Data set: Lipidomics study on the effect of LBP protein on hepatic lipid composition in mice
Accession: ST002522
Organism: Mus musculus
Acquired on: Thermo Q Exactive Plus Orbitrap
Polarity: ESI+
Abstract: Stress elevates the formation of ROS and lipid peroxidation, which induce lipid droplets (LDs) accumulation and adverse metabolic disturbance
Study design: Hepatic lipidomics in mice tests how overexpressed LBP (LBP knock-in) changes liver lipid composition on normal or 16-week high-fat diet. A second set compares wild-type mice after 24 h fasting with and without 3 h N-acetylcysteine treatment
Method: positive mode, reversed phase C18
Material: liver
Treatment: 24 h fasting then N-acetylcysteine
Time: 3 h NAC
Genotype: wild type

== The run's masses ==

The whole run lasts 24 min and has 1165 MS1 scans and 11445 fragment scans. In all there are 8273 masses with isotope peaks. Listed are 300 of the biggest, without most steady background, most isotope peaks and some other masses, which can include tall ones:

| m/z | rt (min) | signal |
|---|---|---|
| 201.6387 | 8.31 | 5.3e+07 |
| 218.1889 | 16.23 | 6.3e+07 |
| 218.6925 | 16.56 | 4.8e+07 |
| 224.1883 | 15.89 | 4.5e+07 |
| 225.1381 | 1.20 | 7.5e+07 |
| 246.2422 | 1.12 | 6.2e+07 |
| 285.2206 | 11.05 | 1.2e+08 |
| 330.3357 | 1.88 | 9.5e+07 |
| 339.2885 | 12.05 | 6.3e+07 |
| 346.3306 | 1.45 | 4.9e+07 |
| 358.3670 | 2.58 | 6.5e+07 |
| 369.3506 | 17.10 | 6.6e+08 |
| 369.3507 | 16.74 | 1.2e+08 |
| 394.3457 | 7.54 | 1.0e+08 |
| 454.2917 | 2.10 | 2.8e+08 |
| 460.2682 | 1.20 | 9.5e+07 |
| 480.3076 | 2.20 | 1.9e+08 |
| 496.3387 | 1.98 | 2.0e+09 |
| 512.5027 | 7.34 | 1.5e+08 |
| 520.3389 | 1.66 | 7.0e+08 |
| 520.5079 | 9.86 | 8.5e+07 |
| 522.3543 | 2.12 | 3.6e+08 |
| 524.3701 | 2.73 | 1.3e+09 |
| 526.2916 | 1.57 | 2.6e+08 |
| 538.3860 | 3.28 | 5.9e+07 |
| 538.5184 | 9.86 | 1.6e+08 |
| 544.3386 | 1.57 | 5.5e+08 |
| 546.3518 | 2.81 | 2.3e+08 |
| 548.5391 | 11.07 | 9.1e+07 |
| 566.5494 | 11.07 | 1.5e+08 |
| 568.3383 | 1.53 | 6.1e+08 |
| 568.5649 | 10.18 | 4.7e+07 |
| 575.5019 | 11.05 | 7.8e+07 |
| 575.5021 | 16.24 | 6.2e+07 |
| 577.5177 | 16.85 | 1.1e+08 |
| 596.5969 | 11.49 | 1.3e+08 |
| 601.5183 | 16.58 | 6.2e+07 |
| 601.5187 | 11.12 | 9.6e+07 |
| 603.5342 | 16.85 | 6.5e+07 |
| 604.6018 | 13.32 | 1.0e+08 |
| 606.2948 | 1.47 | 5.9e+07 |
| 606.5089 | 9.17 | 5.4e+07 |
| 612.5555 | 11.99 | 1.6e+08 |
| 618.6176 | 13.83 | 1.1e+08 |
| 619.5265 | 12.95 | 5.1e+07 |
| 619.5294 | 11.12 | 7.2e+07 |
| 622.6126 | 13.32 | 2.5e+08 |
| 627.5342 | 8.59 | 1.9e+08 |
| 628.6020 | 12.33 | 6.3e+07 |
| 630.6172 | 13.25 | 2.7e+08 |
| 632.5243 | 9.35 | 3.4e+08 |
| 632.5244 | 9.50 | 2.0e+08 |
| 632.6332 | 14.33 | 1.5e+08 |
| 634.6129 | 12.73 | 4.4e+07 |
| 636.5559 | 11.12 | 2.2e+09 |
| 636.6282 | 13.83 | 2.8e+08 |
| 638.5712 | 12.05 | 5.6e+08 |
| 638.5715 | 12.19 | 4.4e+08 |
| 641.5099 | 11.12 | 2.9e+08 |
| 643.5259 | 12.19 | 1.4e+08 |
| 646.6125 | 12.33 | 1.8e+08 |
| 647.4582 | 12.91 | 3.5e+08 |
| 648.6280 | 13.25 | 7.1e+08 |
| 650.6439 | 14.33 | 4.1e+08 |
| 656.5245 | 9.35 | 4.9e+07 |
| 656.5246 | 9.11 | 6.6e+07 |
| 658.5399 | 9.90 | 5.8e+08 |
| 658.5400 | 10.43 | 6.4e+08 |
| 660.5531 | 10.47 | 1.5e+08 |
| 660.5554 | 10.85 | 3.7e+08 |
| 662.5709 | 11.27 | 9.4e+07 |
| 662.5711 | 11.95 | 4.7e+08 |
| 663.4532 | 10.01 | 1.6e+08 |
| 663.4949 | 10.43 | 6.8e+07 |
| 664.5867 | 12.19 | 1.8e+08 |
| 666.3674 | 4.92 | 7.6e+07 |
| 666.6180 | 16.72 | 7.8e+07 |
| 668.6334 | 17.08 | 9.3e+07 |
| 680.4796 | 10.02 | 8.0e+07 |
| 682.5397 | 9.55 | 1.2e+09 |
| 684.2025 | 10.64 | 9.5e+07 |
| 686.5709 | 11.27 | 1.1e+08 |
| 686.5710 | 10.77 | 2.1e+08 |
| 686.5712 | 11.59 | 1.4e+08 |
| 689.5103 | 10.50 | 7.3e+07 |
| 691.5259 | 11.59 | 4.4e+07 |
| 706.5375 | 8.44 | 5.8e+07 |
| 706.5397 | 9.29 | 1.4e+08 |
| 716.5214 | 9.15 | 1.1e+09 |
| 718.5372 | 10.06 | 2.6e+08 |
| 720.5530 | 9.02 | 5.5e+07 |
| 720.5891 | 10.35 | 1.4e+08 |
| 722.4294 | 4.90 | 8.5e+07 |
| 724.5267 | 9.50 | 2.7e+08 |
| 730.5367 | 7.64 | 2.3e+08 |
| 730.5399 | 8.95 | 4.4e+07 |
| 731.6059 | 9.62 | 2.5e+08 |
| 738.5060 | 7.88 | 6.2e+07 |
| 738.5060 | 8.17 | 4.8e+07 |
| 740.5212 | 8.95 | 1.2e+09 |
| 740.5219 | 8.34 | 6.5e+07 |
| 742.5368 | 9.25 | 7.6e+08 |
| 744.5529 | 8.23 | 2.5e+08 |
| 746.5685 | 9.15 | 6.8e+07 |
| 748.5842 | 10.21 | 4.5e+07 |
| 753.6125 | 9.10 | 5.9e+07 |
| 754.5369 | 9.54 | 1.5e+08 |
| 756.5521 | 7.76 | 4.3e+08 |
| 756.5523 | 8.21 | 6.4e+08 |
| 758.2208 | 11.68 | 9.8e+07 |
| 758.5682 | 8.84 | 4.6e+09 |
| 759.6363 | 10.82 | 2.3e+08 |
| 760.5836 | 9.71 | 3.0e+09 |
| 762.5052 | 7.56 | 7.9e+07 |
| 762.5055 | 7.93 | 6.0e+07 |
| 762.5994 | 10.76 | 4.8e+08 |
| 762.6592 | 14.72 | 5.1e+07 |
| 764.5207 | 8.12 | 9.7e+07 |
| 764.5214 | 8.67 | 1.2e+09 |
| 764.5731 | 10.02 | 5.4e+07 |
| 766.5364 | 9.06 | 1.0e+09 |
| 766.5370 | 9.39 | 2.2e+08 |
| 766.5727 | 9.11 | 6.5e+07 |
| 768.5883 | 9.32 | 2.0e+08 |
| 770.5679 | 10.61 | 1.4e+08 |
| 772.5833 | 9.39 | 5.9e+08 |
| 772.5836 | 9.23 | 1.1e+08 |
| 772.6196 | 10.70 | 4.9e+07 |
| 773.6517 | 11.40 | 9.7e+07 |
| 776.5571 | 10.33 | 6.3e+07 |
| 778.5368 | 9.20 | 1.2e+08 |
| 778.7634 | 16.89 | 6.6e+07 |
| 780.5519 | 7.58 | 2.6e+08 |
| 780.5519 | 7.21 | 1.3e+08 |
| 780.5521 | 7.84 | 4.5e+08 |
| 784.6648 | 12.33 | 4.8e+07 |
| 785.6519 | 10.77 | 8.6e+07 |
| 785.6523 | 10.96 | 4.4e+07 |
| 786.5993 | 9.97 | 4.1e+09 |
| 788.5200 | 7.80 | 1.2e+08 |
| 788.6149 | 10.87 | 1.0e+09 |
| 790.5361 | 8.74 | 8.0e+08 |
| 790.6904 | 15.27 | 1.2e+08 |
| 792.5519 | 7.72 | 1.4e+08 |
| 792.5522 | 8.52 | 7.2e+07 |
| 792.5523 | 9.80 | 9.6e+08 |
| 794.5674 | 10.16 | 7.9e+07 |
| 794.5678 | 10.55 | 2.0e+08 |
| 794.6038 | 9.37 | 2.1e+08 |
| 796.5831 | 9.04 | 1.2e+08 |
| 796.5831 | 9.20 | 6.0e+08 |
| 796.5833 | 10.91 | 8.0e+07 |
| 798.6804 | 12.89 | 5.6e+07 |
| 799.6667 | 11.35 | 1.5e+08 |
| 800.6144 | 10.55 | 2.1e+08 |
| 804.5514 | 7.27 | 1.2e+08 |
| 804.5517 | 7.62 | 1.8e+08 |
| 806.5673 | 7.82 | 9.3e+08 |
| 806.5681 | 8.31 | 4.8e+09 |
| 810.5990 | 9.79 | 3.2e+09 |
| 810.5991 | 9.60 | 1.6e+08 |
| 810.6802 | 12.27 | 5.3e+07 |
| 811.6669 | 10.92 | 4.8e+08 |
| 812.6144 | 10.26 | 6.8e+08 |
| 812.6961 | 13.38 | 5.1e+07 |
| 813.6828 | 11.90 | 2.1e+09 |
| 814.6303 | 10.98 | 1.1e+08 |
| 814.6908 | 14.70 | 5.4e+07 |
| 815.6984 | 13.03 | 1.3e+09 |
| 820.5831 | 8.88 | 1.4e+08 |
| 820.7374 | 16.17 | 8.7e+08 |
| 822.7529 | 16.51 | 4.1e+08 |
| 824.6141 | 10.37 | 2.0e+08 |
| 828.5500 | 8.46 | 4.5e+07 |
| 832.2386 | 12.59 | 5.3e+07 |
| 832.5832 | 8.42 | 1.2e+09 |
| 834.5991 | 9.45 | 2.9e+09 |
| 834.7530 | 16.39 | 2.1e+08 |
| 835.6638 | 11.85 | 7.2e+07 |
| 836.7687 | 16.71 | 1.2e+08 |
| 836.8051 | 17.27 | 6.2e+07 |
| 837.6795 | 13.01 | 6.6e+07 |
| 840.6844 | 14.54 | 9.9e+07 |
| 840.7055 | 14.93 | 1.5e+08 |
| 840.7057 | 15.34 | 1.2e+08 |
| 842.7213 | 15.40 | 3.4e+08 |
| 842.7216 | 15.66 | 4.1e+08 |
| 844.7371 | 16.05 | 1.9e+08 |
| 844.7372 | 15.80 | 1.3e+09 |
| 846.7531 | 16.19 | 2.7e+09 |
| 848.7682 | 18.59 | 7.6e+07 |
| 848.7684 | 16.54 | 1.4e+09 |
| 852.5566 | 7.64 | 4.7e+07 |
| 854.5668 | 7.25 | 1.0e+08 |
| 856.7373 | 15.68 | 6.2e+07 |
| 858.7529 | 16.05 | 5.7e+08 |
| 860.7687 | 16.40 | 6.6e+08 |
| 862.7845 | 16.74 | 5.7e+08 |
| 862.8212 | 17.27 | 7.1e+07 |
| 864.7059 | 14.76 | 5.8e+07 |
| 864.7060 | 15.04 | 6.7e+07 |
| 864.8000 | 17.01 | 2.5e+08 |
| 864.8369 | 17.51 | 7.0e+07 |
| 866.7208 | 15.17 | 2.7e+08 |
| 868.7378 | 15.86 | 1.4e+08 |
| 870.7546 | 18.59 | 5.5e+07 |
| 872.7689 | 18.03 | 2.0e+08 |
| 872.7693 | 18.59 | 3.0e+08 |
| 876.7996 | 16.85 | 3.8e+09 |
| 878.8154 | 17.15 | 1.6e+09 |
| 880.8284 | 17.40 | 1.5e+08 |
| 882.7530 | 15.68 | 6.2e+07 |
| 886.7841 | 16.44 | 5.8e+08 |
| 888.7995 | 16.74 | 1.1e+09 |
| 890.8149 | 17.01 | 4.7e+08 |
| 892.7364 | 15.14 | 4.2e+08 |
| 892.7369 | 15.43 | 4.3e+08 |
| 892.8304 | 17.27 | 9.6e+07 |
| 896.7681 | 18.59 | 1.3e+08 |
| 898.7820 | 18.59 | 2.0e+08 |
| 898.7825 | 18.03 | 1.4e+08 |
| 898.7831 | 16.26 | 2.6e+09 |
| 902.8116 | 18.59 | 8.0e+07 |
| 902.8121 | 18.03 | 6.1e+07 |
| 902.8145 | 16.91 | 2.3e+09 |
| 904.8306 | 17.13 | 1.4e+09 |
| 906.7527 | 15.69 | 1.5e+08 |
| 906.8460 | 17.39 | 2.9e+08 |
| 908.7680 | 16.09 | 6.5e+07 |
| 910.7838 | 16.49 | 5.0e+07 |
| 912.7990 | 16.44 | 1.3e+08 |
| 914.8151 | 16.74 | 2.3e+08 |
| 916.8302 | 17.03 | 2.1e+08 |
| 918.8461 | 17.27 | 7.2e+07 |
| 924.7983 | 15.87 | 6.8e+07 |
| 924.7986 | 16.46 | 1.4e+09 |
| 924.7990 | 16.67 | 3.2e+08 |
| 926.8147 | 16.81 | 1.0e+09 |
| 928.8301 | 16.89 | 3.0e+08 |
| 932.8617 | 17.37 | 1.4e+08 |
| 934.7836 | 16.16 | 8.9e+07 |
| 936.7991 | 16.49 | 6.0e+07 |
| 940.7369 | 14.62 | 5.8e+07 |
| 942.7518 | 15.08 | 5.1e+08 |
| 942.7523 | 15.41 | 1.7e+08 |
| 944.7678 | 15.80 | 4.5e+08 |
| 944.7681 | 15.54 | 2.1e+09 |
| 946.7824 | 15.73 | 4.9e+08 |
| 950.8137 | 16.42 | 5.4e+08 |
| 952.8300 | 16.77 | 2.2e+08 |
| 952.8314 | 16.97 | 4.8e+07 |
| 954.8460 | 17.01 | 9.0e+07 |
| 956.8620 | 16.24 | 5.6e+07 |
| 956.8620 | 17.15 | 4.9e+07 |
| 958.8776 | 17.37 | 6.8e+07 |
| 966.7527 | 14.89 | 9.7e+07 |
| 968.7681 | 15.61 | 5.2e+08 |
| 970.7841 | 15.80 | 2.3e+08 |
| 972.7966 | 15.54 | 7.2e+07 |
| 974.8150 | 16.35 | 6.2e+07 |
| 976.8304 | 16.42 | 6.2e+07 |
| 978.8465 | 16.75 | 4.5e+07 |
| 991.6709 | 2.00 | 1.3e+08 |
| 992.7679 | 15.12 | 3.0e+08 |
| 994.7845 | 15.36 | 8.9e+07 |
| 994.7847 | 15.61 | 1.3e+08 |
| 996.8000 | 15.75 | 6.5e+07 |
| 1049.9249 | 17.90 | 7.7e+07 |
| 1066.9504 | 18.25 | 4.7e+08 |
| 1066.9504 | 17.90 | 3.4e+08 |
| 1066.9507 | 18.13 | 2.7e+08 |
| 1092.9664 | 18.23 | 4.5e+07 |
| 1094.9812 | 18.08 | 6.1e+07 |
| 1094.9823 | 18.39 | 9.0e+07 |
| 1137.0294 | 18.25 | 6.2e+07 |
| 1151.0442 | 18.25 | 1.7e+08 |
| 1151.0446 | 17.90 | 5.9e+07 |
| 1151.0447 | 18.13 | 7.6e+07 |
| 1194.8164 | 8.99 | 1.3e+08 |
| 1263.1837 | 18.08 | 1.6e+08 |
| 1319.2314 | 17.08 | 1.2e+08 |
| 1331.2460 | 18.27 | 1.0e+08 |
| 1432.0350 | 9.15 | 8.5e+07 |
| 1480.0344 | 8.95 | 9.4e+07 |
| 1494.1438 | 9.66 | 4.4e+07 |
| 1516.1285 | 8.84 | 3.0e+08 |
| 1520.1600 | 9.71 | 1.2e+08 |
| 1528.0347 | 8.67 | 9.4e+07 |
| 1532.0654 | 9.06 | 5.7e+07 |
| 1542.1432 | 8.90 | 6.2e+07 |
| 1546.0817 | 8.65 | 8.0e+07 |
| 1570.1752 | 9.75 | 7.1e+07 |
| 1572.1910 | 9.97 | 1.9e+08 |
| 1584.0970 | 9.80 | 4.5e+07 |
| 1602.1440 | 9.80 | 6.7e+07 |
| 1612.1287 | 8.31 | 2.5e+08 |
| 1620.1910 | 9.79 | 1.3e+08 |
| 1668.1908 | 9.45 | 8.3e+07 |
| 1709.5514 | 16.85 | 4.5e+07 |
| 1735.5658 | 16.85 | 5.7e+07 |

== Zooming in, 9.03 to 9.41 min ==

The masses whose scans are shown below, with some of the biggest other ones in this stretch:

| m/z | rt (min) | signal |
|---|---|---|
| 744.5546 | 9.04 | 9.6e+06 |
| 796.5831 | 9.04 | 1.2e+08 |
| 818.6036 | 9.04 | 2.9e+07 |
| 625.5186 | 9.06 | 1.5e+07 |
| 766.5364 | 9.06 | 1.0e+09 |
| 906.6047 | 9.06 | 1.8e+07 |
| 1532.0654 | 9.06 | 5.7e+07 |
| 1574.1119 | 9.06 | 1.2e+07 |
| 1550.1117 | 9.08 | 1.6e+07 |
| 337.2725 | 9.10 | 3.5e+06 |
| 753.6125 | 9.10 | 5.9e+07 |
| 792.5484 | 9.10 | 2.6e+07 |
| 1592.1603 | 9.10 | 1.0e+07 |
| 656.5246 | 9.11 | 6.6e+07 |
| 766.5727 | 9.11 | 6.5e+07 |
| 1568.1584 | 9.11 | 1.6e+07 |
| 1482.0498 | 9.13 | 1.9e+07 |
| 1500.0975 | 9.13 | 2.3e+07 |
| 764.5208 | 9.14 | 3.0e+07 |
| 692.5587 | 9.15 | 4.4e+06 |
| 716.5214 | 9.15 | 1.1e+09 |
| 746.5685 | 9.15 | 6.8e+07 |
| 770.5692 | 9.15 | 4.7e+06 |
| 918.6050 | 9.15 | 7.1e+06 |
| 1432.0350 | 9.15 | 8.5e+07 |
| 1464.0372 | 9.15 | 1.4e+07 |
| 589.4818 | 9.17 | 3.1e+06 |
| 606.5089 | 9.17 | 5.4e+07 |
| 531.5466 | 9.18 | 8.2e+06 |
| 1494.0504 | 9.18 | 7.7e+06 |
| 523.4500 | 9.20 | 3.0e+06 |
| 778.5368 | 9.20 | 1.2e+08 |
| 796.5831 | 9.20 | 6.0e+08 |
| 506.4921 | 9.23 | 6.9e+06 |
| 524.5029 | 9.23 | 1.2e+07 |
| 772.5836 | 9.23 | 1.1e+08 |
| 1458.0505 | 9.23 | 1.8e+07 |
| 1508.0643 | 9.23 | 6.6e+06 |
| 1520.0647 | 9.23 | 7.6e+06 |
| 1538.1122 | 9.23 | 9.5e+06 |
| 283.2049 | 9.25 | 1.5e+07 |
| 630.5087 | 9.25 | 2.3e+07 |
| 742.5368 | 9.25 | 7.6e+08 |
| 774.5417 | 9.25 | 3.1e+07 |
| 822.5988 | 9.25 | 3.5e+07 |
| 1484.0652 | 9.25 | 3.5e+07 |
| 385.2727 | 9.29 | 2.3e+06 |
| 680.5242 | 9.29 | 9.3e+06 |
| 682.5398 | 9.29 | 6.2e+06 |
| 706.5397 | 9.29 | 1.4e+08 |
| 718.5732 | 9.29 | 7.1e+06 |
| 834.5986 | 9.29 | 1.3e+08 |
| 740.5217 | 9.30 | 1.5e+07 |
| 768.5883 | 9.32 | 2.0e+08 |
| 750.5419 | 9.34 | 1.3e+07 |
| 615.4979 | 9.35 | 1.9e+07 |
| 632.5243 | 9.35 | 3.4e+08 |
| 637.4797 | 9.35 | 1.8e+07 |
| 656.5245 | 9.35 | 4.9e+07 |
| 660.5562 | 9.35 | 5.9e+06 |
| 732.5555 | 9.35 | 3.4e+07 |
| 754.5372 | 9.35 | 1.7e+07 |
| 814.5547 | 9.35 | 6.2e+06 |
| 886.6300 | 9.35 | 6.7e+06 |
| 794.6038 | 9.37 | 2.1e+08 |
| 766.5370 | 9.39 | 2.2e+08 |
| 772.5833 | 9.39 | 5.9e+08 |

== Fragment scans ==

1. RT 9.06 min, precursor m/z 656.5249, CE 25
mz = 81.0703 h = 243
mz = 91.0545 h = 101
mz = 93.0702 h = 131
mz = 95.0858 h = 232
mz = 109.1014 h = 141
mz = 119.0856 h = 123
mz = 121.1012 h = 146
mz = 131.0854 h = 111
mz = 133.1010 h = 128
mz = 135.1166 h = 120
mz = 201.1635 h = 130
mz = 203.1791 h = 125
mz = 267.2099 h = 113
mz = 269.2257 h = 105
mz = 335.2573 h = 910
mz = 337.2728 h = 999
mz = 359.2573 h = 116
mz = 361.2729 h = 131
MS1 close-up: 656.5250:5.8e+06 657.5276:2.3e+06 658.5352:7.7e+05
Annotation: [M+NH4]+ of DG 38:7, C41H66O5 (rule-based lipid annotation).
Annotated peaks:
81.0703 C6H9+
91.0545 C7H7+
93.0702 C7H9+
95.0858 C7H11+
109.1014 C8H13+
119.0856 C9H11+
121.1012 C9H13+
131.0854 C10H11+
133.1010 C10H13+
135.1166 C10H15+
201.1635 C15H21+
203.1791 C15H23+
269.2257 C20H29+
335.2573 C21H35O3+
359.2573 C23H35O3+
361.2729 C23H37O3+

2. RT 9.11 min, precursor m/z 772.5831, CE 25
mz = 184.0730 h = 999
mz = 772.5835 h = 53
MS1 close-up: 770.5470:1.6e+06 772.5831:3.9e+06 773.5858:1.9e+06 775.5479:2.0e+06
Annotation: The ion is C43H83NO8P+. Confidence 1.00.
Annotated peaks:
184.0730 C5H15NO4P+
772.5835 C43H83NO8P+ precursor

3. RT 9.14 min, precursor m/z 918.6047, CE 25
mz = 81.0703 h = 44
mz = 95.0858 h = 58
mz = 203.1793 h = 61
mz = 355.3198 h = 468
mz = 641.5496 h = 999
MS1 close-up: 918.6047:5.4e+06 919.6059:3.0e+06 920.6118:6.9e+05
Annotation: Fragments are those of a phosphatidylinositol. Mass fits PI 39:4, C48H85O13P, as [M+NH4]+. Only the total of carbons and double bonds is known.
Annotated peaks:
81.0703 C6H9+
95.0858 C7H11+
203.1793 C15H23+
355.3198 C22H43O3+
641.5496 C42H73O4+

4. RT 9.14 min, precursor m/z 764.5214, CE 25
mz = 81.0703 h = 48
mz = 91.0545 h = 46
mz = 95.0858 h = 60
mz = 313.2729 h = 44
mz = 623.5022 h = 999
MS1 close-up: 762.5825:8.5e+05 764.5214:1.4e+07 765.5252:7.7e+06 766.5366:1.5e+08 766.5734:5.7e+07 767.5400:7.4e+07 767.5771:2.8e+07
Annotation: Level 3: PE 38:6 | C43H74NO8P | [M+H]+. Only the total of carbons and double bonds is known.
Annotated peaks:
81.0703 C6H9+
91.0545 C7H7+
95.0858 C7H11+

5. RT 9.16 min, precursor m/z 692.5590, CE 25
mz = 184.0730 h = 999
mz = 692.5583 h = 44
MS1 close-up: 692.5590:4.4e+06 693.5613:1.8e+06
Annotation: Lipid PC O-30:0 (C38H78NO7P, [M+H]+); chains and positions are not fixed. Confidence 0.96.
Annotated peaks:
184.0730 C5H15NO4P+
692.5583 C38H79NO7P+ precursor

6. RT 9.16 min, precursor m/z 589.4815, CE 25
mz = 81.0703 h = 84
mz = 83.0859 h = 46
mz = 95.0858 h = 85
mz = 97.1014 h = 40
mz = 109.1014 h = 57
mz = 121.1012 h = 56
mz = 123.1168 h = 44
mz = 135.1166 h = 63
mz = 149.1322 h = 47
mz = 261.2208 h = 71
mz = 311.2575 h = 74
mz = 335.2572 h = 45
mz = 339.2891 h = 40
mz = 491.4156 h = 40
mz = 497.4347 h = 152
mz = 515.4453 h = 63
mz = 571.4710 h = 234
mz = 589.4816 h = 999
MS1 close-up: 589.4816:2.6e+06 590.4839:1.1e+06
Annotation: The ion is C37H65O5+. Confidence 0.95.
Annotated peaks:
81.0703 C6H9+
83.0859 C6H11+
95.0858 C7H11+
97.1014 C7H13+
109.1014 C8H13+
121.1012 C9H13+
123.1168 C9H15+
135.1166 C10H15+
149.1322 C11H17+
261.2208 C18H29O+
311.2575 C19H35O3+
335.2572 C21H35O3+
339.2891 C21H39O3+
497.4347 C34H57O2+
515.4453 C34H59O3+
571.4710 C37H63O4+
589.4816 C37H65O5+ precursor

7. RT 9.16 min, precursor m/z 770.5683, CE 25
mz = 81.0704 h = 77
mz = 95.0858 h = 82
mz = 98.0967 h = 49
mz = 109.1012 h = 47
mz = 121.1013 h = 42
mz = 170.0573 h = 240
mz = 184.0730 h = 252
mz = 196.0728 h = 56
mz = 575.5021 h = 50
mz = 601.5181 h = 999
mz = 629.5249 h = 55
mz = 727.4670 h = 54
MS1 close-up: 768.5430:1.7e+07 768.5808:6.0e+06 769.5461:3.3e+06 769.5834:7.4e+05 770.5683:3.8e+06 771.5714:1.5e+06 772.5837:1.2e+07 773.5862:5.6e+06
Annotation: Lipid PE 38:3 (C43H80NO8P, [M+H]+); chains and positions are not fixed. Confidence 0.96.
Annotated peaks:
81.0704 C6H9+
95.0858 C7H11+
98.0967 C6H12N+
109.1012 C8H13+
121.1013 C9H13+
170.0573 C4H13NO4P+
184.0730 C5H15NO4P+
196.0728 C6H15NO4P+
575.5021 C37H67O4+
601.5181 C39H69O4+

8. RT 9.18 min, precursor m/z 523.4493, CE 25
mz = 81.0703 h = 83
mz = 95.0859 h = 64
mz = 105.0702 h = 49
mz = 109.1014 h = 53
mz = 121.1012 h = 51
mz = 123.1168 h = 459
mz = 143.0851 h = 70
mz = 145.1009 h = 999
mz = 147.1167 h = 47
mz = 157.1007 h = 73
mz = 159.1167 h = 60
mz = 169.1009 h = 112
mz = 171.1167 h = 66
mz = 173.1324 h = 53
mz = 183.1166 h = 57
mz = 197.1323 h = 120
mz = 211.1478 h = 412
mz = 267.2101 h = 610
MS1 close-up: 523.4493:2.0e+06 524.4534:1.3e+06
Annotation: The ion is C36H59O2+. Confidence 0.96.
Annotated peaks:
81.0703 C6H9+
95.0859 C7H11+
105.0702 C8H9+
109.1014 C8H13+
121.1012 C9H13+
123.1168 C9H15+
143.0851 C11H11+
145.1009 C11H13+
147.1167 C11H15+
157.1007 C12H13+
159.1167 C12H15+
169.1009 C13H13+
171.1167 C13H15+
173.1324 C13H17+
183.1166 C14H15+
197.1323 C15H17+
211.1478 C16H19+
267.2101 C20H27+

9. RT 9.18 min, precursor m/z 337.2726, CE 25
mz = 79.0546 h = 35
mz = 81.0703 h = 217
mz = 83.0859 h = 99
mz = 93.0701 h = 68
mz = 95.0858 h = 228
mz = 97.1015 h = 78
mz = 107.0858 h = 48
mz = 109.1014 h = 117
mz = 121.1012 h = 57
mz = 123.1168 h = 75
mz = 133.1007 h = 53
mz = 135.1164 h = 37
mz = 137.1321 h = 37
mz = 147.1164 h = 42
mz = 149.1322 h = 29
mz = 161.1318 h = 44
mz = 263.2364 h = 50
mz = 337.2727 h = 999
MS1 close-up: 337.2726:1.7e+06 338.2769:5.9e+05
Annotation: The ion is C21H37O3+. Possibly formed in the source. Confidence 1.00.
Annotated peaks:
79.0546 C6H7+
81.0703 C6H9+
83.0859 C6H11+
93.0701 C7H9+
95.0858 C7H11+
97.1015 C7H13+
107.0858 C8H11+
109.1014 C8H13+
121.1012 C9H13+
123.1168 C9H15+
133.1007 C10H13+
135.1164 C10H15+
137.1321 C10H17+
147.1164 C11H15+
149.1322 C11H17+
263.2364 C18H31O+
337.2727 C21H37O3+ precursor

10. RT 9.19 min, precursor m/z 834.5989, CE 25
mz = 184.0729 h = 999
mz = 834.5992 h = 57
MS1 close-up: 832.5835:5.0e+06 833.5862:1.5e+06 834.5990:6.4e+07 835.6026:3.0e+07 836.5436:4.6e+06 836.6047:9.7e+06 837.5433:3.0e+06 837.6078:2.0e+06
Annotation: Ion C48H85NO8P+, likely [M+H]+ of C48H84NO8P; structure open. Confidence 1.00.
Annotated peaks:
184.0729 C5H15NO4P+
834.5992 C48H85NO8P+ precursor

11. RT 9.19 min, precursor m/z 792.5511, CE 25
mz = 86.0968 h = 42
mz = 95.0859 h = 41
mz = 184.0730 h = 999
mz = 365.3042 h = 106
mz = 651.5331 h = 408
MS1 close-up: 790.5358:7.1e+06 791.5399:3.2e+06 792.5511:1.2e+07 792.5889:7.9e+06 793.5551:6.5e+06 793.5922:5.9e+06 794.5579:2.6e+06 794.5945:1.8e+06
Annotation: The ion is C43H80NNaO8P+. Confidence 0.98. Class: Glycerophospholipids. Another ion of the same compound would help confirm this.
Annotated peaks:
86.0968 C5H12N+
95.0859 C7H11+
651.5331 C41H72NaO4+

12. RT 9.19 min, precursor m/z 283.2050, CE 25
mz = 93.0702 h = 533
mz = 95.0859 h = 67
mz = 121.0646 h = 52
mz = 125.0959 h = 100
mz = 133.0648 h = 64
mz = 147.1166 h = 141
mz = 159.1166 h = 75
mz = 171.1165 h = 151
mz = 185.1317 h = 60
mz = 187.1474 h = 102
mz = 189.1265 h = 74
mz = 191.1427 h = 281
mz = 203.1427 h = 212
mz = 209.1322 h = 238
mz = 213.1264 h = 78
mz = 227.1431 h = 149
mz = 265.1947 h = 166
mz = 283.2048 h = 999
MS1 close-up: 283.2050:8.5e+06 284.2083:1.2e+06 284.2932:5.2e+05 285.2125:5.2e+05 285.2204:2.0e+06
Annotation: The ion is C20H27O+. Confidence 1.00.
Annotated peaks:
93.0702 C7H9+
95.0859 C7H11+
121.0646 C8H9O+
125.0959 C8H13O+
133.0648 C9H9O+
147.1166 C11H15+
159.1166 C12H15+
171.1165 C13H15+
191.1427 C13H19O+
203.1427 C14H19O+
209.1322 C16H17+
227.1431 C16H19O+
265.1947 C20H25+
283.2048 C20H27O+ precursor

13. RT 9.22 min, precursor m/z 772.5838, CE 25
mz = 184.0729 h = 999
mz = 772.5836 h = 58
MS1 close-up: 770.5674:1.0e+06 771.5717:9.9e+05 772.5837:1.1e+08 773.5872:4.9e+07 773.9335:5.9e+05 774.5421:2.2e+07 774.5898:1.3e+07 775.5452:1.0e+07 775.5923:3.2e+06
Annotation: Ion C43H83NO8P+, likely [M+H]+ of C43H82NO8P; structure open. Confidence 0.99.
Annotated peaks:
184.0729 C5H15NO4P+
772.5836 C43H83NO8P+ precursor

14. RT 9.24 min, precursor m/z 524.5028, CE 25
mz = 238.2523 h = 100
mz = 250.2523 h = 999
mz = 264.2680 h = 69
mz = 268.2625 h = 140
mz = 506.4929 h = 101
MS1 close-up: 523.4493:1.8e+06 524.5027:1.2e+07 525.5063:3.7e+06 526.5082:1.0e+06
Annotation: Ion C33H66NO3+, likely [M+H]+ of C33H65NO3; structure open. Confidence 0.96. Class: Sphingolipids.
Annotated peaks:
250.2523 C17H32N+
264.2680 C18H34N+
506.4929 C33H64NO2+

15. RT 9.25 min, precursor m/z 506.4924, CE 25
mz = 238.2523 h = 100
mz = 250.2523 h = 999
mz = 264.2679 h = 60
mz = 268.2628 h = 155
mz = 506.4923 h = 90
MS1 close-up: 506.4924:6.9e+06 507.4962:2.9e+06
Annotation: Appears at about the same time as scan 14, and together they fit one molecule, C33H65NO3, as [M+H]+ there and [M+H-H2O]+ here. The ion is then C33H64NO2+.
Annotated peaks:
238.2523 C16H32N+
250.2523 C17H32N+
264.2679 C18H34N+
506.4923 C33H64NO2+ precursor

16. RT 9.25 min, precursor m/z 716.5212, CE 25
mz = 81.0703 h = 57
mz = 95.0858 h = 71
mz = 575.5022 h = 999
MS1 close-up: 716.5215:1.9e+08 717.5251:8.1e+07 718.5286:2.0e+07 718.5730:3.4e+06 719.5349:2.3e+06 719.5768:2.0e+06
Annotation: PE 34:2, C39H74NO8P, [M+H]+; phosphatidylethanolamine by its class-specific fragments.
Annotated peaks:
81.0703 C6H9+
95.0858 C7H11+
575.5022 C37H67O4+

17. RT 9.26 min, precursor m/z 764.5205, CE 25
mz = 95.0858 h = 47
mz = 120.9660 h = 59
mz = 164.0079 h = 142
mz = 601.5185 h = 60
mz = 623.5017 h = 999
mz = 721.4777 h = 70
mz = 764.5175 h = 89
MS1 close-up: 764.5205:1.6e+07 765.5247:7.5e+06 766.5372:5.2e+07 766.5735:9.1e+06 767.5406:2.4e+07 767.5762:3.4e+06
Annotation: Ion C41H76NNaO8P+, likely [M+Na]+ of C41H76NO8P; structure open. Confidence 0.93.
Annotated peaks:
95.0858 C7H11+
164.0079 C2H8NNaO4P+
623.5017 C39H68NaO4+
721.4777 C39H71NaO8P+
764.5175 C41H76NNaO8P+ precursor

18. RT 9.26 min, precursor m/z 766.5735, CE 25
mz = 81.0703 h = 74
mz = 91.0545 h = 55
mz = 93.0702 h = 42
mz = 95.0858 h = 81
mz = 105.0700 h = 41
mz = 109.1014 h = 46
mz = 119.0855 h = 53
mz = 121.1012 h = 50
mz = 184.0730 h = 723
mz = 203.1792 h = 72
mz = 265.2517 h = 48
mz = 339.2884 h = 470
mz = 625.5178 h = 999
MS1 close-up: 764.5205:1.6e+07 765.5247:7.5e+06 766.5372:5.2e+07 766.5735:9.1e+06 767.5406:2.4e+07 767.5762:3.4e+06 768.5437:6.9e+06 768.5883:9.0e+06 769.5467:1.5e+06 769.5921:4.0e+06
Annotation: The ion is C44H81NO7P+. Confidence 0.90.
Annotated peaks:
81.0703 C6H9+
91.0545 C7H7+
93.0702 C7H9+
95.0858 C7H11+
105.0700 C8H9+
109.1014 C8H13+
119.0855 C9H11+
121.1012 C9H13+
184.0730 C5H15NO4P+
203.1792 C15H23+

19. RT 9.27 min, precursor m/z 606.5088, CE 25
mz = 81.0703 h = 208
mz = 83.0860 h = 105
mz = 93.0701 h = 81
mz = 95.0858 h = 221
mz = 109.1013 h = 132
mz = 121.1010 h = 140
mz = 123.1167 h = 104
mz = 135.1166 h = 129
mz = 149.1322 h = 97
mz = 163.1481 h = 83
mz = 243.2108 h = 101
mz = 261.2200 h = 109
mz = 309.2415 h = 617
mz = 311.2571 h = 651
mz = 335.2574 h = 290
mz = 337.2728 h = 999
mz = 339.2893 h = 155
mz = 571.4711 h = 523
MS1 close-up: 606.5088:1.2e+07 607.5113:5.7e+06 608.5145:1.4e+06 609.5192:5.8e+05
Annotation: Fragments are those of a diacylglycerol. Mass fits DG 34:4, C37H64O5, as [M+NH4]+.
Annotated peaks:
81.0703 C6H9+
83.0860 C6H11+
93.0701 C7H9+
95.0858 C7H11+
109.1013 C8H13+
121.1010 C9H13+
123.1167 C9H15+
135.1166 C10H15+
149.1322 C11H17+
163.1481 C12H19+
243.2108 C18H27+
335.2574 C21H35O3+
339.2893 C21H39O3+
571.4711 C37H63O4+

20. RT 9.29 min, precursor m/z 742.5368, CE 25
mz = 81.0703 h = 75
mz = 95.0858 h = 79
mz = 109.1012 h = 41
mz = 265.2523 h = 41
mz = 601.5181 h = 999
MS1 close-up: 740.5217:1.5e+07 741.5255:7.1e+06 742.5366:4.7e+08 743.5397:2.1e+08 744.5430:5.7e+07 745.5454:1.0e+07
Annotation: phosphatidylethanolamine; PE 36:3; C41H76NO8P; [M+H]+. Only the total of carbons and double bonds is known.
Annotated peaks:
81.0703 C6H9+
95.0858 C7H11+
109.1012 C8H13+
265.2523 C18H33O+
601.5181 C39H69O4+

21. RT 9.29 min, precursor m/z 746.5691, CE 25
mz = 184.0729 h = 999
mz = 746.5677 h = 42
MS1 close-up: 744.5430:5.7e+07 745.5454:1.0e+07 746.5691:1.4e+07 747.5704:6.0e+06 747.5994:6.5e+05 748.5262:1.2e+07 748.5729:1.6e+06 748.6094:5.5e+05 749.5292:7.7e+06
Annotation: Ion C41H81NO8P+, likely [M+H]+ of C41H80NO8P; structure open. Confidence 0.96. Class: Glycerophospholipids.
Annotated peaks:
184.0729 C5H15NO4P+
746.5677 C41H81NO8P+ precursor

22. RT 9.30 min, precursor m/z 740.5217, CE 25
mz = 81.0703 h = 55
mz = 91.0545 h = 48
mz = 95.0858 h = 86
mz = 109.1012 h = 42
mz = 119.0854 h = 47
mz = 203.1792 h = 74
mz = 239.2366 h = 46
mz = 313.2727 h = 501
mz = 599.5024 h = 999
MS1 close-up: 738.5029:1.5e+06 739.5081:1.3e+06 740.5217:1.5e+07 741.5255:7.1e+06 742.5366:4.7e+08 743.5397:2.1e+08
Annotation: Level 3: PE 36:4 | C41H74NO8P | [M+H]+. Only the total of carbons and double bonds is known.
Annotated peaks:
81.0703 C6H9+
91.0545 C7H7+
95.0858 C7H11+
109.1012 C8H13+
119.0854 C9H11+
203.1792 C15H23+
239.2366 C16H31O+
599.5024 C39H67O4+

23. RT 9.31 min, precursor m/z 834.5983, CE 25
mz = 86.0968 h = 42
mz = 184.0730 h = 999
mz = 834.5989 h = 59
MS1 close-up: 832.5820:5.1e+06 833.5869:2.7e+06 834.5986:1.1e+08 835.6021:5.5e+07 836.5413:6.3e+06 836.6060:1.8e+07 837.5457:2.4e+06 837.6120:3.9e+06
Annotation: Ion C48H85NO8P+, likely [M+H]+ of C48H84NO8P; structure open. Confidence 1.00.
Annotated peaks:
86.0968 C5H12N+
184.0730 C5H15NO4P+
834.5989 C48H85NO8P+ precursor

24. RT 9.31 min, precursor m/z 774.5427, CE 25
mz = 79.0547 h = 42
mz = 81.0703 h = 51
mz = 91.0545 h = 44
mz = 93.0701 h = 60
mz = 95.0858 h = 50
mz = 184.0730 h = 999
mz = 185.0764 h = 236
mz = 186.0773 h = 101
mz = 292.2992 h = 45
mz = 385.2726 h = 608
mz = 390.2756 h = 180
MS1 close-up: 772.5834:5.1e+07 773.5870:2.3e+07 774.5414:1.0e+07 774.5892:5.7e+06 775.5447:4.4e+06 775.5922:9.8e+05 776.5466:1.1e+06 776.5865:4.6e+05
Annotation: The ion is C45H77NO7P+. Confidence 0.99.
Annotated peaks:
79.0547 C6H7+
81.0703 C6H9+
91.0545 C7H7+
93.0701 C7H9+
95.0858 C7H11+
184.0730 C5H15NO4P+
292.2992 C20H38N+
385.2726 C18H42O6P+
390.2756 C24H38O4+•

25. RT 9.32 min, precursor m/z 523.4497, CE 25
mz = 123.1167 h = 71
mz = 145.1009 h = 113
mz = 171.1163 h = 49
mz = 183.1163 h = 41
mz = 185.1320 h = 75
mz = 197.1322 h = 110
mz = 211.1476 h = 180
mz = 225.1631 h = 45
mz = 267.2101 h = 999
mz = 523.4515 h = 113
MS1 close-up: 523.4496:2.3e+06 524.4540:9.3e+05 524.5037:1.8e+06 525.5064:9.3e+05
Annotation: The ion is C36H59O2+. Confidence 0.96.
Structure candidates, most likely first:
CCCCCCCCCCCCCCCC(=O)OCC=C(C)C=CC=C(C)C#CC1=C(C)CCCC1(C)C as [M+H]+ (in silico) 7%
CCCCCCCCCCCCCCCC(=O)OCC=C(C)C(O)C#CC(C)=CCC1=C(C)CCCC1(C)C as [M+H-H2O]+ 3%
something else 90%
Annotated peaks:
123.1167 C9H15+
145.1009 C11H13+
171.1163 C13H15+
183.1163 C14H15+
185.1320 C14H17+
197.1322 C15H17+
267.2101 C20H27+
523.4515 C36H59O2+ precursor

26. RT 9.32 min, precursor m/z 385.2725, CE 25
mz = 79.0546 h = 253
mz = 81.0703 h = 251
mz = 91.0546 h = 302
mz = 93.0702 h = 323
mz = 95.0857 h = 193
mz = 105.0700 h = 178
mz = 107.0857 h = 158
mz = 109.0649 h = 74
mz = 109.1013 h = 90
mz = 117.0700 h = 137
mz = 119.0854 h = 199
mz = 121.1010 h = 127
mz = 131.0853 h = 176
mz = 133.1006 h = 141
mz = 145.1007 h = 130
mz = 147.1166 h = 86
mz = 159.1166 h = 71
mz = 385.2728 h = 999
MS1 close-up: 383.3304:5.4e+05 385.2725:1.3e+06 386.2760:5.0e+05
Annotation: The ion is C25H37O3+. Confidence 1.00.
Annotated peaks:
79.0546 C6H7+
81.0703 C6H9+
91.0546 C7H7+
93.0702 C7H9+
95.0857 C7H11+
105.0700 C8H9+
107.0857 C8H11+
109.0649 C7H9O+
109.1013 C8H13+
117.0700 C9H9+
119.0854 C9H11+
121.1010 C9H13+
131.0853 C10H11+
133.1006 C10H13+
145.1007 C11H13+
147.1166 C11H15+
159.1166 C12H15+
385.2728 C25H37O3+ precursor

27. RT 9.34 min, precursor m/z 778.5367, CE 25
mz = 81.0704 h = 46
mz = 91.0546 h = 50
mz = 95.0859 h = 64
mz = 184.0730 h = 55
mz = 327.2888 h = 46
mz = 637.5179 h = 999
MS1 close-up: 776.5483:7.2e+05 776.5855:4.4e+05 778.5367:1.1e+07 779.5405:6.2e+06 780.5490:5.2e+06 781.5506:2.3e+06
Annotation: The ion is C44H77NO8P+.

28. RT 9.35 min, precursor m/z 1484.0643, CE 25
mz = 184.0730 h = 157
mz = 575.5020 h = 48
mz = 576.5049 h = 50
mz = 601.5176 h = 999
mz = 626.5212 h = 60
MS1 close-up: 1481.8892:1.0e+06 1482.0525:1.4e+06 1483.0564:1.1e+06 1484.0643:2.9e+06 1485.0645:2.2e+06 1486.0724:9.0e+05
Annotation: Comes out with scan 20, and together they fit one molecule, C41H76NO8P, as [M+H]+ there and [2M+H]+ here. The ion is then C82H153N2O16P2+.

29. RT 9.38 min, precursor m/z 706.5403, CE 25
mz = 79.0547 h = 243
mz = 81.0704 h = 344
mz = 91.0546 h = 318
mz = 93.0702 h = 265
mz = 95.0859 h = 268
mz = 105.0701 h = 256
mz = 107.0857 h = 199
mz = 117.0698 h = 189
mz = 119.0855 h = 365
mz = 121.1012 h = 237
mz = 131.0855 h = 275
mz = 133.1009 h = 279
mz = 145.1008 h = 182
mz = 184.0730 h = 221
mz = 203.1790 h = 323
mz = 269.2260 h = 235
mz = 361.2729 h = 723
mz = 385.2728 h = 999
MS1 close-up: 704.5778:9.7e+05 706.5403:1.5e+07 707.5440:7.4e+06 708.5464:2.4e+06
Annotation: Best ion formula, uncertain: C45H72NO5+.
Annotated peaks:
79.0547 C6H7+
81.0704 C6H9+
91.0546 C7H7+
93.0702 C7H9+
95.0859 C7H11+
105.0701 C8H9+
107.0857 C8H11+
117.0698 C9H9+
119.0855 C9H11+
121.1012 C9H13+
131.0855 C10H11+
133.1009 C10H13+
145.1008 C11H13+
203.1790 C15H23+
269.2260 C20H29+
361.2729 C23H37O3+
385.2728 C25H37O3+

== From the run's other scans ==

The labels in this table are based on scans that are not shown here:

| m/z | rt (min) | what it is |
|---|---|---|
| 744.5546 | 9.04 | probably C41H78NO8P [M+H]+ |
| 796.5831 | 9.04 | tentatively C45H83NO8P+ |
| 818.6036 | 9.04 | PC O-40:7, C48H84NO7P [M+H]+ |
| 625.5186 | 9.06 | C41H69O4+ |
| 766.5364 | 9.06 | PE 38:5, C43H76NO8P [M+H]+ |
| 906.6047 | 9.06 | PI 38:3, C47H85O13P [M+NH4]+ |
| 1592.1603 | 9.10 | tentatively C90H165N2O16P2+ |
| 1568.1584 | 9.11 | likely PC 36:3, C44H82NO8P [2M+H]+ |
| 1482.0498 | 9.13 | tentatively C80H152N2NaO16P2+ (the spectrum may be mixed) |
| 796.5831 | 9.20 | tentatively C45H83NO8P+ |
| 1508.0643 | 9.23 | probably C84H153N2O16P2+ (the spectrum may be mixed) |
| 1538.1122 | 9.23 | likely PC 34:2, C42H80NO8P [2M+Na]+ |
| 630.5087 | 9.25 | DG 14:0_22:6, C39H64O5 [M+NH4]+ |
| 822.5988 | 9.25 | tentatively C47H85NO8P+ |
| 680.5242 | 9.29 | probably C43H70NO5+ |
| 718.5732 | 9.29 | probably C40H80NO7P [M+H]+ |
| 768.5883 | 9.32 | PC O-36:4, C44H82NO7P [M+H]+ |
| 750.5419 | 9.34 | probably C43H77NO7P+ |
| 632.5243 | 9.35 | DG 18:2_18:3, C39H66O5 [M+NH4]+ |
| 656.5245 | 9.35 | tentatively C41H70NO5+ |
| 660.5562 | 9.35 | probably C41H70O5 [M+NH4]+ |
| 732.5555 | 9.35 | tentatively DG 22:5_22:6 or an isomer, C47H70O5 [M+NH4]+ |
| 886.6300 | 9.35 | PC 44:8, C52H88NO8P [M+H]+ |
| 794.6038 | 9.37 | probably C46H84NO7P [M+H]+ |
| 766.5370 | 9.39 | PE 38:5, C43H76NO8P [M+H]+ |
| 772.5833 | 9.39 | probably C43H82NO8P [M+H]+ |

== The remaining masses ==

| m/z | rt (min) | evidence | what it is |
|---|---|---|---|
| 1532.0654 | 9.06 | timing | probably [2M+H]+ of the molecule that gives 766.5364 (PE 38:5) |
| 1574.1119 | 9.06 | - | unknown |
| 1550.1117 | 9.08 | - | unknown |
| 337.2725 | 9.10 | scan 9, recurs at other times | C21H37O3+ (perhaps background, or a peak's tail) |
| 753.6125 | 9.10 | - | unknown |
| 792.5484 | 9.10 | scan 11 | probably C43H80NNaO8P+ |
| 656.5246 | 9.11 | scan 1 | DG 38:7, C41H66O5 [M+NH4]+ |
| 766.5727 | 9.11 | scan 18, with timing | probably [M+H-H2O]+ of the molecule that gives 1568.1584 (likely PC 36:3) |
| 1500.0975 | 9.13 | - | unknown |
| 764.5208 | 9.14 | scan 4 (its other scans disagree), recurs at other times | PE 38:6, C43H74NO8P [M+H]+ (perhaps background, or a peak's tail) |
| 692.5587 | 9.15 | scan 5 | PC O-30:0, C38H78NO7P [M+H]+ |
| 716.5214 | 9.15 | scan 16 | PE 34:2, C39H74NO8P [M+H]+ |
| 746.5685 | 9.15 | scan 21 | probably C41H80NO8P [M+H]+ |
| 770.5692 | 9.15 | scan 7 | PE 38:3, C43H80NO8P [M+H]+ |
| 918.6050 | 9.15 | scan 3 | PI 39:4, C48H85O13P [M+NH4]+ |
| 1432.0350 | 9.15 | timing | probably [2M+H]+ of the molecule that gives 716.5214 (PE 34:2) |
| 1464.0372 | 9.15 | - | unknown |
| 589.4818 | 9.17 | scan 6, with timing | probably [M+H]+ of the molecule that gives 606.5089 (DG 34:4) |
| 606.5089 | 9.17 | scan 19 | DG 34:4, C37H64O5 [M+NH4]+ |
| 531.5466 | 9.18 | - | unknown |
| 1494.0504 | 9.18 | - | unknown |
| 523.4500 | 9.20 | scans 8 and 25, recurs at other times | C36H59O2+ (perhaps background, or a peak's tail) |
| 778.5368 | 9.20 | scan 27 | probably C44H77NO8P+ |
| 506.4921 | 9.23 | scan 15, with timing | probably [M+H-H2O]+ of the molecule that gives 524.5029 (C33H65NO3) |
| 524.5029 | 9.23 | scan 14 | probably C33H65NO3 [M+H]+ |
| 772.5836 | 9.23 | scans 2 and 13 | probably C43H82NO8P [M+H]+ |
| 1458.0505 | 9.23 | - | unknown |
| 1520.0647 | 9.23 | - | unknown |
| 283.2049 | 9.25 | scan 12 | C20H27O+ |
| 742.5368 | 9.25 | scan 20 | PE 36:3, C41H76NO8P [M+H]+ |
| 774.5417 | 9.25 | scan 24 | C45H77NO7P+ |
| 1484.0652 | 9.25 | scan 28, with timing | probably [2M+H]+ of the molecule that gives 742.5368 (PE 36:3) |
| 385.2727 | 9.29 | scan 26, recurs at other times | C25H37O3+ (perhaps background, or a peak's tail) |
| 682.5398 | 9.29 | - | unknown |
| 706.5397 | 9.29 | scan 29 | tentatively C45H72NO5+ |
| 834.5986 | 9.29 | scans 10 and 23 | probably C48H84NO8P [M+H]+ |
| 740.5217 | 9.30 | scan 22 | PE 36:4, C41H74NO8P [M+H]+ |
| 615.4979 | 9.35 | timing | probably [M+H]+ of the molecule that gives 632.5243 (DG 18:2_18:3) |
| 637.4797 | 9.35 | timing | probably [M+Na]+ of the molecule that gives 632.5243 (DG 18:2_18:3) |
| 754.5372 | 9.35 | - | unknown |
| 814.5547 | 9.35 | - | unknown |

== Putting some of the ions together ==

- At 9.06 min, 2 masses probably come from one molecule, PE 38:5 (C43H76NO8P): 766.5364 [M+H]+ and 1532.0654 [2M+H]+.
- At 9.11 min, 2 masses probably come from one molecule, likely PC 36:3 (C44H82NO8P): 1568.1584 [2M+H]+ and 766.5727 [M+H-H2O]+.
- At 9.15 min, 2 masses probably come from one molecule, PE 34:2 (C39H74NO8P): 716.5214 [M+H]+ and 1432.0350 [2M+H]+.
- At 9.17 min, 2 masses probably come from one molecule, DG 34:4 (C37H64O5): 606.5089 [M+NH4]+ and 589.4818 [M+H]+.
- At 9.23 min, 2 masses probably come from one molecule, C33H65NO3: 524.5029 [M+H]+ and 506.4921 [M+H-H2O]+.
- At 9.25 min, 2 masses probably come from one molecule, PE 36:3 (C41H76NO8P): 742.5368 [M+H]+ and 1484.0652 [2M+H]+.
- At 9.35 min, 3 masses probably come from one molecule, DG 18:2_18:3 (C39H66O5): 632.5243 [M+NH4]+, 615.4979 [M+H]+ and 637.4797 [M+Na]+.